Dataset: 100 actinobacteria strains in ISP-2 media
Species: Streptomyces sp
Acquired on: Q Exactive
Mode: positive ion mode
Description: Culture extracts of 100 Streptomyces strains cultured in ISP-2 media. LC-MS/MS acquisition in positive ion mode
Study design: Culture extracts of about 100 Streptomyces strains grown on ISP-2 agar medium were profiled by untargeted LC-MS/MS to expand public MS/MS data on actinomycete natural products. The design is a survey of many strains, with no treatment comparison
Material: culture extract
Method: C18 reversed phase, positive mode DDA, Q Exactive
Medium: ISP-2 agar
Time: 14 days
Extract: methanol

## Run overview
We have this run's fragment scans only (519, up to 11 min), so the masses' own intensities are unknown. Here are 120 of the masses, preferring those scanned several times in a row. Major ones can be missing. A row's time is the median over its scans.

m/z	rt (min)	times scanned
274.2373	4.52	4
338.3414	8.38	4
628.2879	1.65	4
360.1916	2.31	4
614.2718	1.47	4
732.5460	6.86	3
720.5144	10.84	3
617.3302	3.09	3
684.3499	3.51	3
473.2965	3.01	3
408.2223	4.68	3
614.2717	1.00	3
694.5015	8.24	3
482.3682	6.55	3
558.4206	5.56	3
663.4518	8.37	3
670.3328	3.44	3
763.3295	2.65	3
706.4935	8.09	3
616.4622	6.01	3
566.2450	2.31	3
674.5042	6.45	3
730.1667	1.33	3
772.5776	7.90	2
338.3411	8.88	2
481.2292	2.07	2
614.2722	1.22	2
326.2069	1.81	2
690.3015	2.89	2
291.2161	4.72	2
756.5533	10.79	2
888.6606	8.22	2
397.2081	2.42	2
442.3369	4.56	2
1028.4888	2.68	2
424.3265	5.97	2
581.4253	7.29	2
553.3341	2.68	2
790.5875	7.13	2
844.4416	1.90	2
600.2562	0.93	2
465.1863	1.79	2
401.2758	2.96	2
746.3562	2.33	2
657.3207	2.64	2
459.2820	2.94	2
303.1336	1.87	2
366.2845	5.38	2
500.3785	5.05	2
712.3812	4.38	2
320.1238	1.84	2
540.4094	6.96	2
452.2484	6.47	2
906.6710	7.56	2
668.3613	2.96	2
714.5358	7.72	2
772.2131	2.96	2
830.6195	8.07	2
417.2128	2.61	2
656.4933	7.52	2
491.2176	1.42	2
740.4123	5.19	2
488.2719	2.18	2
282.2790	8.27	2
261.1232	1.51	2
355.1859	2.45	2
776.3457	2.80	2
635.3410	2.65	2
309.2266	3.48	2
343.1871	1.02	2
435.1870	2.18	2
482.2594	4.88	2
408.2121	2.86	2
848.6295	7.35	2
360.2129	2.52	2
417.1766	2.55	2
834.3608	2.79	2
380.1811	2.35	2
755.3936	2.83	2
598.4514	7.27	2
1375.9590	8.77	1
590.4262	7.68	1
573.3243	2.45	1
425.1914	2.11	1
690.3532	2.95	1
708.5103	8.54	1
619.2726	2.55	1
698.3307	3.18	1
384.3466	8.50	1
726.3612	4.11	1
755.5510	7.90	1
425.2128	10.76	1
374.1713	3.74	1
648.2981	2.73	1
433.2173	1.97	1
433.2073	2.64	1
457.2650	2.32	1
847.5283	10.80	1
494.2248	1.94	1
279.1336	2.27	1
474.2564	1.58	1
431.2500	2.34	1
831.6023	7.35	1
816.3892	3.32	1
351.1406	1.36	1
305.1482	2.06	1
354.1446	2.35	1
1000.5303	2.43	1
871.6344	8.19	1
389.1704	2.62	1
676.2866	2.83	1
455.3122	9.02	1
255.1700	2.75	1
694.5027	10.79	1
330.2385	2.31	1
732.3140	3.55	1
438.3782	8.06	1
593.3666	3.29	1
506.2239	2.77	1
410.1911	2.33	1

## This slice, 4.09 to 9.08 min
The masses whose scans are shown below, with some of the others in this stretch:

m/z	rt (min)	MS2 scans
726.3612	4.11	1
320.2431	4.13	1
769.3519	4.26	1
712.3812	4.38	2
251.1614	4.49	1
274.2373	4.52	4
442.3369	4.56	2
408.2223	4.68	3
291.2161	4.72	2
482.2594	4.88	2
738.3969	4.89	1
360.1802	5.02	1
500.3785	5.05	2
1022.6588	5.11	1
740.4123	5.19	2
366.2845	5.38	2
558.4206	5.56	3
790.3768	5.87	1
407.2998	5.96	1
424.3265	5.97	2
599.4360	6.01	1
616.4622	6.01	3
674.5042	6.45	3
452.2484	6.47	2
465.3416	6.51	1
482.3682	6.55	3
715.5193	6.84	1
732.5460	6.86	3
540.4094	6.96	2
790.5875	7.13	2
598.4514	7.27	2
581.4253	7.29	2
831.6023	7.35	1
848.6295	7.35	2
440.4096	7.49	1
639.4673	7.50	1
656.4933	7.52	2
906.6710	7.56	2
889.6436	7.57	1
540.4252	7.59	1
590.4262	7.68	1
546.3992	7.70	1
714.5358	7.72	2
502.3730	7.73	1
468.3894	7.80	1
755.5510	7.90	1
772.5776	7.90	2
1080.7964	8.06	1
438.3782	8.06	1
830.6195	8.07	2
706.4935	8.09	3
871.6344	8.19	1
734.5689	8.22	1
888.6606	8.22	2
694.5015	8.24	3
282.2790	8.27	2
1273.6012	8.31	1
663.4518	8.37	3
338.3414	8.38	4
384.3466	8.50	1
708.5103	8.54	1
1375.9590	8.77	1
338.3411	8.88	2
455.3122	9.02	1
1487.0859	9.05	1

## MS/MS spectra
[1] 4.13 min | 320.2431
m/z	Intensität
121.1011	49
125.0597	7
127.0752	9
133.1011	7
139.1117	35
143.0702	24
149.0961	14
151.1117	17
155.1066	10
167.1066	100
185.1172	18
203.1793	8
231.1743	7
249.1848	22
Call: Tentatively the lipid FA 16:1;O3 (C16H30O5, [M+NH4]+). Estimated probability 0.67.
Peaks: 249.1848 = C16H25O2+; 231.1743 = C16H23O+; 203.1793 = C15H23+; 167.1066 = C10H15O2+; 155.1066 = C9H15O2+; 151.1117 = C10H15O+; 149.0961 = C10H13O+; 143.0702 = C7H11O3+; 139.1117 = C9H15O+; 133.1011 = C10H13+; 127.0752 = C7H11O2+; 125.0597 = C7H9O2+; 121.1011 = C9H13+

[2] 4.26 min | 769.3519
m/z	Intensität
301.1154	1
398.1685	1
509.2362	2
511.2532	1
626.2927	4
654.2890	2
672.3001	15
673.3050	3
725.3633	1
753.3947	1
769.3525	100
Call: Ion C39H50N6NaO9+, likely [M+Na]+ of C39H50N6O9; structure open. Estimated probability 0.75.

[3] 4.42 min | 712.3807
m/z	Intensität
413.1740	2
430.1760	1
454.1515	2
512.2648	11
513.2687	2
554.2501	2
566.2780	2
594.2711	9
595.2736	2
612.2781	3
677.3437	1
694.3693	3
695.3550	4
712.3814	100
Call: Losses from the precursor: NH3 to 695.3550, H2O to 694.3693, H2O + NH3 to 677.3437. Candidate ion formulas, none certain: C38H54N3O10+ 0.83. The first would be C38H53N3O10 as [M+H]+. Under C38H54N3O10+: assigned product ions: 695.3550 C38H51N2O10+, 694.3693 C38H52N3O9+, 677.3437 C38H49N2O9+, 612.2781 C33H42NO10+, 594.2711 C33H40NO9+, 554.2501 C29H36N3O8+, 512.2648 C29H38NO7+, 454.1515 C24H24NO8+. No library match.

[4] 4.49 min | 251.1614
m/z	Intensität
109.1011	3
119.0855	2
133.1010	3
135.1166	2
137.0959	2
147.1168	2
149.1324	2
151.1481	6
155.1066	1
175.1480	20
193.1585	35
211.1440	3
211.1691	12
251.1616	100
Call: Small ions: 151.1481 C11H19+, 109.1011 C8H13+. No formula scored well. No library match.

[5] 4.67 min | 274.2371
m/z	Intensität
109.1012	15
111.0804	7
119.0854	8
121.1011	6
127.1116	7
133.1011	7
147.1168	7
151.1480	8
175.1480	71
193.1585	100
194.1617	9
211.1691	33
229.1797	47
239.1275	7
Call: Ion C15H32NO3+, likely [M+NH4]+ of C15H28O3; structure open. Estimated probability 0.77.
Chance of each structure for C15H28O3 [M+NH4]+: 0.12 CCOC(=O)CCCCCCCCCCC(C)=O (in silico); 0.88 not listed
Peaks: 229.1797 = C13H25O3+; 211.1691 = C13H23O2+; 193.1585 = C13H21O+; 175.1480 = C13H19+; 147.1168 = C11H15+; 133.1011 = C10H13+; 127.1116 = C8H15O+; 121.1011 = C9H13+; 119.0854 = C9H11+; 111.0804 = C7H11O+; 109.1012 = C8H13+

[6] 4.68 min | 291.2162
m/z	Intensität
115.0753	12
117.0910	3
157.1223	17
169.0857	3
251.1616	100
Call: Composition C15H31O5+; not identified further. This scan alone may not settle the call. Much of the strong signal is not assigned to this ion.

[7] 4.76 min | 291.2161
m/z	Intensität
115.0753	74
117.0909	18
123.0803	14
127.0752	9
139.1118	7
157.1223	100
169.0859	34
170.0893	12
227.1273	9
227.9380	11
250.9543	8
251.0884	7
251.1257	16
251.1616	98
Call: Ion C15H31O5+, likely [M+H]+ of C15H30O5; structure open. Estimated probability 0.91.
Peaks: 157.1223 = C9H17O2+; 139.1118 = C9H15O+; 127.0752 = C7H11O2+; 123.0803 = C8H11O+; 117.0909 = C6H13O2+; 115.0753 = C6H11O2+

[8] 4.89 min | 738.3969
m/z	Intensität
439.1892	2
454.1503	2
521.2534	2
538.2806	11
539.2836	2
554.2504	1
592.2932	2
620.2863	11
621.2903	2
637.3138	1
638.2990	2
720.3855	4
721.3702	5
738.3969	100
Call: Losses from the precursor: NH3 to 721.3702, H2O to 720.3855. No formula scored well. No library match.

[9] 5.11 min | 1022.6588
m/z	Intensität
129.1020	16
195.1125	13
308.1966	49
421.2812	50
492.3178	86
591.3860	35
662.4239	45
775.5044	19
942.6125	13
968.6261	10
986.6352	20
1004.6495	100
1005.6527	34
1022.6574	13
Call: Losses from the precursor: H2O to 1004.6495, 2 H2O to 986.6352, 3 H2O to 968.6261. No formula scored well. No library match.

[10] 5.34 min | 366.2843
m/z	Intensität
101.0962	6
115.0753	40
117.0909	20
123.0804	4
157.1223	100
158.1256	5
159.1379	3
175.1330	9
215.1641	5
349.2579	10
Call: Ion C18H40NO6+, likely [M+NH4]+ of C18H36O6; structure open. Estimated probability 0.99.
Chance of each structure for C18H36O6 [M+NH4]+: 0.08 1,5,9,13,17,21-hexaoxacyclotetracosane, C1COCCCOCCCOCCCOCCCOCCCOC1; 0.08 CC1COC(C)COC(C)COC(C)COC(C)COC(C)CO1; 0.84 not listed
Peaks: 349.2579 = C18H37O6+; 175.1330 = C9H19O3+; 157.1223 = C9H17O2+; 123.0804 = C8H11O+; 117.0909 = C6H13O2+; 115.0753 = C6H11O2+; 101.0962 = C6H13O+

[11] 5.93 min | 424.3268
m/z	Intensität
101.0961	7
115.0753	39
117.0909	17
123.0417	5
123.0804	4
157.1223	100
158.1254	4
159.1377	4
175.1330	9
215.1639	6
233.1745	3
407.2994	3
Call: Ion C21H46NO7+, likely [M+NH4]+ of C21H42O7; structure open. Estimated probability 0.99. Class: Organooxygen compounds.
Chance of each structure for C21H42O7 [M+NH4]+: 0.46 C=CCOCC(C)OCC(C)OCC(C)OCC(C)OCC(C)OCC(C)O; 0.54 not listed
Peaks: 215.1639 = C12H23O3+; 175.1330 = C9H19O3+; 157.1223 = C9H17O2+; 123.0804 = C8H11O+; 117.0909 = C6H13O2+; 115.0753 = C6H11O2+; 101.0961 = C6H13O+

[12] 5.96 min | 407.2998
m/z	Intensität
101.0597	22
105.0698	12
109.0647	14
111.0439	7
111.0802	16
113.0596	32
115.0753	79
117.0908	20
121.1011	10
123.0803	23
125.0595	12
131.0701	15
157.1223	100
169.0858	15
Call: Comes out with scan 11, and the two masses fit one molecule, C21H42O7, as [M+NH4]+ there and [M+H]+ here. The ion is then C21H43O7+.
Peaks: 169.0858 = C9H13O3+; 157.1223 = C9H17O2+; 131.0701 = C6H11O3+; 125.0595 = C7H9O2+; 123.0803 = C8H11O+; 121.1011 = C9H13+; 117.0908 = C6H13O2+; 115.0753 = C6H11O2+; 113.0596 = C6H9O2+; 111.0802 = C7H11O+; 111.0439 = C6H7O2+; 109.0647 = C7H9O+; 105.0698 = C8H9+; 101.0597 = C5H9O2+

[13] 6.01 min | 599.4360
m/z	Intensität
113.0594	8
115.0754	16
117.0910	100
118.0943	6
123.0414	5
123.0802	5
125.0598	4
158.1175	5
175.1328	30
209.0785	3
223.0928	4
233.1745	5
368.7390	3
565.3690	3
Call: [M+H]+ of C30H62O11; best candidate, uncertain: PPG (10), CC(O)COC(C)COC(C)COC(C)COC(C)COC(C)COC(C)COC(C)COC(C)COC(C)CO. Estimated probability 0.50. Class: Organooxygen compounds.
Chance of each structure for C30H62O11 [M+H]+: 0.50 PPG (10), CC(O)COC(C)COC(C)COC(C)COC(C)COC(C)COC(C)COC(C)COC(C)COC(C)CO; 0.50 not listed
Peaks: 233.1745 = C12H25O4+; 175.1328 = C9H19O3+; 123.0802 = C8H11O+; 117.0910 = C6H13O2+; 115.0754 = C6H11O2+; 113.0594 = C6H9O2+

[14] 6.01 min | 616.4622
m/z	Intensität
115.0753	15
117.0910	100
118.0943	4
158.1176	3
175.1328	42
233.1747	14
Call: Elutes with scan 13, and the two masses fit one molecule, C30H62O11, as [M+H]+ there and [M+NH4]+ here. [M+NH4]+ of C30H62O11: PPG (10), CC(O)COC(C)COC(C)COC(C)COC(C)COC(C)COC(C)COC(C)COC(C)COC(C)CO, or an isomer much like it. Estimated probability 0.94. Class: Organooxygen compounds.
Chance of each structure for C30H62O11 [M+NH4]+: 0.48 PPG (10), CC(O)COC(C)COC(C)COC(C)COC(C)COC(C)COC(C)COC(C)COC(C)COC(C)CO; 0.10 CC(O)COC(C)COC(C)COC(C)COC(C)COCC(C)OCC(C)OCC(C)OCC(C)OCC(C)O; 0.42 not listed
Peaks: 233.1747 = C12H25O4+; 175.1328 = C9H19O3+; 117.0910 = C6H13O2+; 115.0753 = C6H11O2+

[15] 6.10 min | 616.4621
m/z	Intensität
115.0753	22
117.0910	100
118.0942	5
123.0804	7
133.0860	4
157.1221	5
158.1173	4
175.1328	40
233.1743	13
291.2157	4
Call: Appears at about the same time as scan 13, and the two masses fit one molecule, C30H62O11, as [M+H]+ there and [M+NH4]+ here. [M+NH4]+ of C30H62O11: PPG (10), CC(O)COC(C)COC(C)COC(C)COC(C)COC(C)COC(C)COC(C)COC(C)COC(C)CO, or an isomer much like it. Estimated probability 0.92. Class: Organooxygen compounds.
Chance of each structure for C30H62O11 [M+NH4]+: 0.47 PPG (10), CC(O)COC(C)COC(C)COC(C)COC(C)COC(C)COC(C)COC(C)COC(C)COC(C)CO; 0.10 CC(O)COC(C)COC(C)COC(C)COC(C)COCC(C)OCC(C)OCC(C)OCC(C)OCC(C)O; 0.43 not listed
Peaks: 291.2157 = C15H31O5+; 233.1743 = C12H25O4+; 175.1328 = C9H19O3+; 157.1221 = C9H17O2+; 123.0804 = C8H11O+; 117.0910 = C6H13O2+; 115.0753 = C6H11O2+

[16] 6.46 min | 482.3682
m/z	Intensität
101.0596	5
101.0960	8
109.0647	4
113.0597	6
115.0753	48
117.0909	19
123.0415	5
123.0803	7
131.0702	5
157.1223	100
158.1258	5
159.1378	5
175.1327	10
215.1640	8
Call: Ion C24H52NO8+, likely [M+NH4]+ of C24H48O8; structure open. Estimated probability 0.96. Class: Organooxygen compounds.
Chance of each structure for C24H48O8 [M+NH4]+: 0.17 C=CCOCC(C)OCC(C)OCC(C)OCC(C)OCC(C)OCC(C)OCC(C)O (in silico); 0.83 not listed
Peaks: 215.1640 = C12H23O3+; 175.1327 = C9H19O3+; 159.1378 = C9H19O2+; 157.1223 = C9H17O2+; 131.0702 = C6H11O3+; 123.0803 = C8H11O+; 117.0909 = C6H13O2+; 115.0753 = C6H11O2+; 113.0597 = C6H9O2+; 101.0960 = C6H13O+; 101.0596 = C5H9O2+

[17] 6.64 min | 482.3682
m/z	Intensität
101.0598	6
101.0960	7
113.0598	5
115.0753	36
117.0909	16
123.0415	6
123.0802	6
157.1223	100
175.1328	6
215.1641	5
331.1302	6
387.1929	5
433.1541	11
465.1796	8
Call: Ion C24H52NO8+, likely [M+NH4]+ of C24H48O8; structure open. Estimated probability 0.95. Class: Organooxygen compounds.
Chance of each structure for C24H48O8 [M+NH4]+: 0.17 C=CCOCC(C)OCC(C)OCC(C)OCC(C)OCC(C)OCC(C)OCC(C)O (in silico); 0.83 not listed
Peaks: 215.1641 = C12H23O3+; 175.1328 = C9H19O3+; 157.1223 = C9H17O2+; 123.0802 = C8H11O+; 117.0909 = C6H13O2+; 115.0753 = C6H11O2+; 113.0598 = C6H9O2+; 101.0960 = C6H13O+; 101.0598 = C5H9O2+

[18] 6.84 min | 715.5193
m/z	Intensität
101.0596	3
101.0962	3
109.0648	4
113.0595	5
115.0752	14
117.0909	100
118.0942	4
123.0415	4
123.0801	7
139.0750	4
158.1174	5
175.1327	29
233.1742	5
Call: [M+H]+ of C36H74O13; best candidate, uncertain: PPG (12), CC(O)COC(C)COC(C)COC(C)COC(C)COC(C)COC(C)COC(C)COC(C)COC(C)COC(C)COC(C)CO. Estimated probability 0.66. Class: Organooxygen compounds.
Chance of each structure for C36H74O13 [M+H]+: 0.66 PPG (12), CC(O)COC(C)COC(C)COC(C)COC(C)COC(C)COC(C)COC(C)COC(C)COC(C)COC(C)COC(C)CO; 0.34 not listed
Peaks: 233.1742 = C12H25O4+; 175.1327 = C9H19O3+; 123.0801 = C8H11O+; 117.0909 = C6H13O2+; 115.0752 = C6H11O2+; 113.0595 = C6H9O2+; 109.0648 = C7H9O+

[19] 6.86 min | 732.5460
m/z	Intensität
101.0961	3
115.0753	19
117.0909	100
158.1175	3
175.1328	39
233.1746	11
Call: Appears at about the same time as scan 18, and the two masses fit one molecule, C36H74O13, as [M+H]+ there and [M+NH4]+ here. [M+NH4]+ of C36H74O13, probably PPG (12), CC(O)COC(C)COC(C)COC(C)COC(C)COC(C)COC(C)COC(C)COC(C)COC(C)COC(C)COC(C)CO. Estimated probability 0.89. Class: Organooxygen compounds.
Chance of each structure for C36H74O13 [M+NH4]+: 0.89 PPG (12), CC(O)COC(C)COC(C)COC(C)COC(C)COC(C)COC(C)COC(C)COC(C)COC(C)COC(C)COC(C)CO; 0.11 not listed
Peaks: 233.1746 = C12H25O4+; 175.1328 = C9H19O3+; 117.0909 = C6H13O2+; 115.0753 = C6H11O2+

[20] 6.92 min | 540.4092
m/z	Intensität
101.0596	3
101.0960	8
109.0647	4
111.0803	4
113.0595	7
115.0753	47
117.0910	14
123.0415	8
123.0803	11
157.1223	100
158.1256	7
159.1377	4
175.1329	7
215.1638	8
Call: Ion C27H58NO9+, likely [M+NH4]+ of C27H54O9; structure open. Estimated probability 0.95. Class: Organooxygen compounds.
Chance of each structure for C27H54O9 [M+NH4]+: 0.14 C=CCOCC(C)OCC(C)OCC(C)OCC(C)OCC(C)OCC(C)OCC(C)OCC(C)O (in silico); 0.04 C=CCOC(C)COC(C)COC(C)COC(C)COC(C)COC(C)COC(C)COC(C)CO (in silico); 0.82 not listed
Peaks: 215.1638 = C12H23O3+; 175.1329 = C9H19O3+; 157.1223 = C9H17O2+; 123.0803 = C8H11O+; 117.0910 = C6H13O2+; 115.0753 = C6H11O2+; 113.0595 = C6H9O2+; 111.0803 = C7H11O+; 109.0647 = C7H9O+; 101.0960 = C6H13O+

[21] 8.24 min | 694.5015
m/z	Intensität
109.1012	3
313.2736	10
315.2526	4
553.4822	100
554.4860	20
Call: Composition C36H73NO9P+; not identified further. Estimated probability 0.92. Class: Glycerophospholipids.
Peaks: 553.4822 = C34H65O5+; 313.2736 = C19H37O3+

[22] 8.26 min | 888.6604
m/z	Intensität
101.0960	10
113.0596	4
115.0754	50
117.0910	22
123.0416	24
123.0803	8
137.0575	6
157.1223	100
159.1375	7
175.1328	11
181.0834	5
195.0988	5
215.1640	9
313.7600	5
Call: Tentative composition C45H94NO15+. Estimated probability 0.55.
Peaks: 215.1640 = C12H23O3+; 175.1328 = C9H19O3+; 159.1375 = C9H19O2+; 157.1223 = C9H17O2+; 123.0803 = C8H11O+; 117.0910 = C6H13O2+; 115.0754 = C6H11O2+; 113.0596 = C6H9O2+; 101.0960 = C6H13O+

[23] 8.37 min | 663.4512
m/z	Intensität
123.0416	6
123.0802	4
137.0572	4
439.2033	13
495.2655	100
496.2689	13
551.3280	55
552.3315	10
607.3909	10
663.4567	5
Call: C42H63O4P, [M+H]+: Tris(2,4-di-tert-butylphenyl)phosphate or an isomer (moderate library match). CC(C)(C)c1ccc(OP(=O)(Oc2ccc(C(C)(C)C)cc2C(C)(C)C)Oc2ccc(C(C)(C)C)cc2C(C)(C)C)c(C(C)(C)C)c1. Class: Organic acids and derivatives / Organic phosphoric acids and derivatives.
Peaks: 663.4567 = C42H64O4P+ (precursor); 607.3909 = C38H56O4P+; 551.3280 = C34H48O4P+; 495.2655 = C30H40O4P+; 439.2033 = C26H32O4P+

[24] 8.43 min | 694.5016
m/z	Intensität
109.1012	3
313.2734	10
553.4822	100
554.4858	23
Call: Composition C36H73NO9P+; not identified further. Estimated probability 0.92. Class: Glycerophospholipids.
Peaks: 553.4822 = C34H65O5+; 313.2734 = C19H37O3+

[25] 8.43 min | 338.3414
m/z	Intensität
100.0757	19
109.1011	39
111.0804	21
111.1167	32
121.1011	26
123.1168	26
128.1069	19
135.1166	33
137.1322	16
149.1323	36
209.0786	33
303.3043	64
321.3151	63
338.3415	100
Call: [M+H]+ of C22H43NO. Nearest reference: FA 22:1 amide; the fit is partial. (fatty acid amide).
Peaks: 338.3415 = C22H44NO+ (precursor); 321.3151 = C22H41O+; 303.3043 = C22H39+; 149.1323 = C11H17+; 137.1322 = C10H17+; 135.1166 = C10H15+; 128.1069 = C7H14NO+; 123.1168 = C9H15+; 121.1011 = C9H13+; 111.1167 = C8H15+; 109.1011 = C8H13+

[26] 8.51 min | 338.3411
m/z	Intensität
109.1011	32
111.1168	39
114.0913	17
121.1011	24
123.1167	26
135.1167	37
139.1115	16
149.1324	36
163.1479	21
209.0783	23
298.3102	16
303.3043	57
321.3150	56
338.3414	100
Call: Tentative: FA 22:1 amide (C22H43NO, [M+H]+). Class: fatty acid amide.
Peaks: 338.3414 = C22H44NO+ (precursor); 321.3150 = C22H41O+; 303.3043 = C22H39+; 163.1479 = C12H19+; 149.1324 = C11H17+; 139.1115 = C9H15O+; 135.1167 = C10H15+; 123.1167 = C9H15+; 121.1011 = C9H13+; 114.0913 = C6H12NO+; 111.1168 = C8H15+; 109.1011 = C8H13+

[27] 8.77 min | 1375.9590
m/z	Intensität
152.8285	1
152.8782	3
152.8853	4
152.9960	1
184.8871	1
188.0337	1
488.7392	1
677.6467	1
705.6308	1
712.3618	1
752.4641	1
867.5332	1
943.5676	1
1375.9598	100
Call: Tentative composition C69H140NaO24+. This ion alone may not settle the call.

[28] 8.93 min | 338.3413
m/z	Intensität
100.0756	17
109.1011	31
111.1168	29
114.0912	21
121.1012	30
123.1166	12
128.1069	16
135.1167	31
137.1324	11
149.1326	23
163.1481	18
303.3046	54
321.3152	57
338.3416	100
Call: Level 3: C22H43NO | [M+H]+ | FA 22:1 amide or isomer. (fatty acid amide).
Peaks: 338.3416 = C22H44NO+ (precursor); 321.3152 = C22H41O+; 303.3046 = C22H39+; 163.1481 = C12H19+; 149.1326 = C11H17+; 137.1324 = C10H17+; 135.1167 = C10H15+; 128.1069 = C7H14NO+; 123.1166 = C9H15+; 121.1012 = C9H13+; 114.0912 = C6H12NO+; 111.1168 = C8H15+; 109.1011 = C8H13+

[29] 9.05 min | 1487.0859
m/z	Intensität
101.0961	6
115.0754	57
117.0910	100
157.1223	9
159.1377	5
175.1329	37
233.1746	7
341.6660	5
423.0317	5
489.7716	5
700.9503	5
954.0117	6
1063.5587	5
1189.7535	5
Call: Ion C75H156NO26+, likely [M+NH4]+ of C75H152O26; structure open. Estimated probability 0.76.
Chance of each structure for C75H152O26 [M+NH4]+: 0.49 CC(O)COC(C)COC(C)COC(C)COC(C)COC(C)COC(C)COC(C)COC(C)COC(C)COC(C)COC(C)COC(C)COC(C)COC(C)COC(C)COC(C)COC(C)COC(C)COC(C)COC(C)COC(C)COC(C)COC(C)COC(C)CO; 0.51 not listed
Peaks: 1189.7535 = C55H113O26+; 233.1746 = C12H25O4+; 175.1329 = C9H19O3+; 159.1377 = C9H19O2+; 157.1223 = C9H17O2+; 117.0910 = C6H13O2+; 115.0754 = C6H11O2+; 101.0961 = C6H13O+

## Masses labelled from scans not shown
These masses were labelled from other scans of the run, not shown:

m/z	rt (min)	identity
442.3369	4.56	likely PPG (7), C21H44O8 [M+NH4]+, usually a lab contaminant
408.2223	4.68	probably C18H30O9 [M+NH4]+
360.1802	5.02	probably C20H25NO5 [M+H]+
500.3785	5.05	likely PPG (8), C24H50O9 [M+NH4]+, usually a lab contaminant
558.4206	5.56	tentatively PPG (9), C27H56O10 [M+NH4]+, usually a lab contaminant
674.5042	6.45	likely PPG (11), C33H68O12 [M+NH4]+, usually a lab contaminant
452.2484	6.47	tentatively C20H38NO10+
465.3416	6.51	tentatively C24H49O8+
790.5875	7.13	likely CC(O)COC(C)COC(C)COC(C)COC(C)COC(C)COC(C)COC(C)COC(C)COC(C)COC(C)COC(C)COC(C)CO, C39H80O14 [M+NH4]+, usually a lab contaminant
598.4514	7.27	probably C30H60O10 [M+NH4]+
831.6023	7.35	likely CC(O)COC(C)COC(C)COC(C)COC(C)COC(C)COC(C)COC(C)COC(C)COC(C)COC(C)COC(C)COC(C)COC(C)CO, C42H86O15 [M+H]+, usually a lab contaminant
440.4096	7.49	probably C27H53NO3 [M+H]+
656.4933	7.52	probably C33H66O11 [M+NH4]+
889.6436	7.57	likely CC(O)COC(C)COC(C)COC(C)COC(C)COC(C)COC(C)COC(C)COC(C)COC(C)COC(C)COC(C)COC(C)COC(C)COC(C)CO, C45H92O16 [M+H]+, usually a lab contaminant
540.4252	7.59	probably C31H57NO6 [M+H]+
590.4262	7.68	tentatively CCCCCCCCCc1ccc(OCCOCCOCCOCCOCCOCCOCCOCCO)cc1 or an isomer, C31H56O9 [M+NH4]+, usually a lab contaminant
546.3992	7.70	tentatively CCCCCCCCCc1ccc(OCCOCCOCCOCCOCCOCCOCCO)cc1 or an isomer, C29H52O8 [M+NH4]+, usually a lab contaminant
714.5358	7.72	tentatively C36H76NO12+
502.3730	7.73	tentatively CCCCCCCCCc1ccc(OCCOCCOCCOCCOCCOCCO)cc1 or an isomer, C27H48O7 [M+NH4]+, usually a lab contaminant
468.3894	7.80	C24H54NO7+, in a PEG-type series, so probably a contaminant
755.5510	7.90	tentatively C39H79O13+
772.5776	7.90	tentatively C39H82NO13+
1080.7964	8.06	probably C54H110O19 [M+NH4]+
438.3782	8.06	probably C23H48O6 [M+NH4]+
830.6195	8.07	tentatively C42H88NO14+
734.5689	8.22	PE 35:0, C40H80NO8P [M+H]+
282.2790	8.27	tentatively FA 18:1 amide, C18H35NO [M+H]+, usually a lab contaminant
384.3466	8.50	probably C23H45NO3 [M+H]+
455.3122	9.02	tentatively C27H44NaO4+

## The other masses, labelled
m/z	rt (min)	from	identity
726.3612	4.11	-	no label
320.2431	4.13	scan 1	tentatively FA 16:1;O3, C16H30O5 [M+NH4]+
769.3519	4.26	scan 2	probably C39H50N6O9 [M+Na]+
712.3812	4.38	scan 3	no label
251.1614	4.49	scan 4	no label
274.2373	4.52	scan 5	probably C15H28O3 [M+NH4]+
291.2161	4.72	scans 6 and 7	probably C15H30O5 [M+H]+
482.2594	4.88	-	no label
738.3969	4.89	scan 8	no label
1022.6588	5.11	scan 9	no label
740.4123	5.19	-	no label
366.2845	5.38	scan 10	probably C18H36O6 [M+NH4]+
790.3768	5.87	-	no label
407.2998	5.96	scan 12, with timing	probably [M+H]+ of the molecule that gives 424.3265 (C21H42O7)
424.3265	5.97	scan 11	probably C21H42O7 [M+NH4]+
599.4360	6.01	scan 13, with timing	probably [M+H]+ of the molecule that gives 616.4622 (PPG (10) or an isomer), usually a lab contaminant
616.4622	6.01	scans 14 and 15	PPG (10) or an isomer, C30H62O11 [M+NH4]+, usually a lab contaminant
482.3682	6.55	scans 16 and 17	probably C24H48O8 [M+NH4]+
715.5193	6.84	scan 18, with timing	probably [M+H]+ of the molecule that gives 732.5460 (likely PPG (12)), usually a lab contaminant
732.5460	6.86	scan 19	likely PPG (12), C36H74O13 [M+NH4]+, usually a lab contaminant
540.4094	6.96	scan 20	probably C27H54O9 [M+NH4]+
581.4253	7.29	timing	probably [M+H]+ of the molecule that gives 598.4514 (C30H60O10)
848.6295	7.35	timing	probably [M+NH4]+ of the molecule that gives 831.6023 (C42H86O15), usually a lab contaminant
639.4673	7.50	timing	probably [M+H]+ of the molecule that gives 656.4933 (C33H66O11)
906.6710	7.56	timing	probably [M+NH4]+ of the molecule that gives 889.6436 (C45H92O16), usually a lab contaminant
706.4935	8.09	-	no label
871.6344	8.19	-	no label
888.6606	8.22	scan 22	tentatively C45H94NO15+
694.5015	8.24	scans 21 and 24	C36H73NO9P+
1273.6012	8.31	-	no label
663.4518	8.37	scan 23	tentatively Tris(2,4-di-tert-butylphenyl)phosphate or an isomer, C42H63O4P [M+H]+, usually a lab contaminant
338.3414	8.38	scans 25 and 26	tentatively FA 22:1 amide or an isomer, C22H43NO [M+H]+, usually a lab contaminant
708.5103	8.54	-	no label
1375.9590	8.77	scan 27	tentatively C69H140NaO24+
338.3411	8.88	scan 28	tentatively FA 22:1 amide or an isomer, C22H43NO [M+H]+, usually a lab contaminant
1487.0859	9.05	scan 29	probably C75H152O26 [M+NH4]+

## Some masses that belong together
- At 5.97 min, 2 masses probably come from one molecule, C21H42O7: 424.3265 [M+NH4]+ and 407.2998 [M+H]+.
- At 6.01 min, 2 masses probably come from one molecule, PPG (10) or an isomer (C30H62O11), usually a lab contaminant: 616.4622 [M+NH4]+ and 599.4360 [M+H]+.
- At 6.86 min, 2 masses probably come from one molecule, likely PPG (12) (C36H74O13), usually a lab contaminant: 732.5460 [M+NH4]+ and 715.5193 [M+H]+.
- At 7.27 min, 2 masses probably come from one molecule, C30H60O10: 598.4514 [M+NH4]+ and 581.4253 [M+H]+.
- At 7.35 min, 2 masses probably come from one molecule, likely CC(O)COC(C)COC(C)COC(C)COC(C)COC(C)COC(C)COC(C)COC(C)COC(C)COC(C)COC(C)COC(C)COC(C)CO (C42H86O15), usually a lab contaminant: 831.6023 [M+H]+ and 848.6295 [M+NH4]+.
- At 7.52 min, 2 masses probably come from one molecule, C33H66O11: 656.4933 [M+NH4]+ and 639.4673 [M+H]+.
- At 7.57 min, 2 masses probably come from one molecule, likely CC(O)COC(C)COC(C)COC(C)COC(C)COC(C)COC(C)COC(C)COC(C)COC(C)COC(C)COC(C)COC(C)COC(C)COC(C)CO (C45H92O16), usually a lab contaminant: 889.6436 [M+H]+ and 906.6710 [M+NH4]+.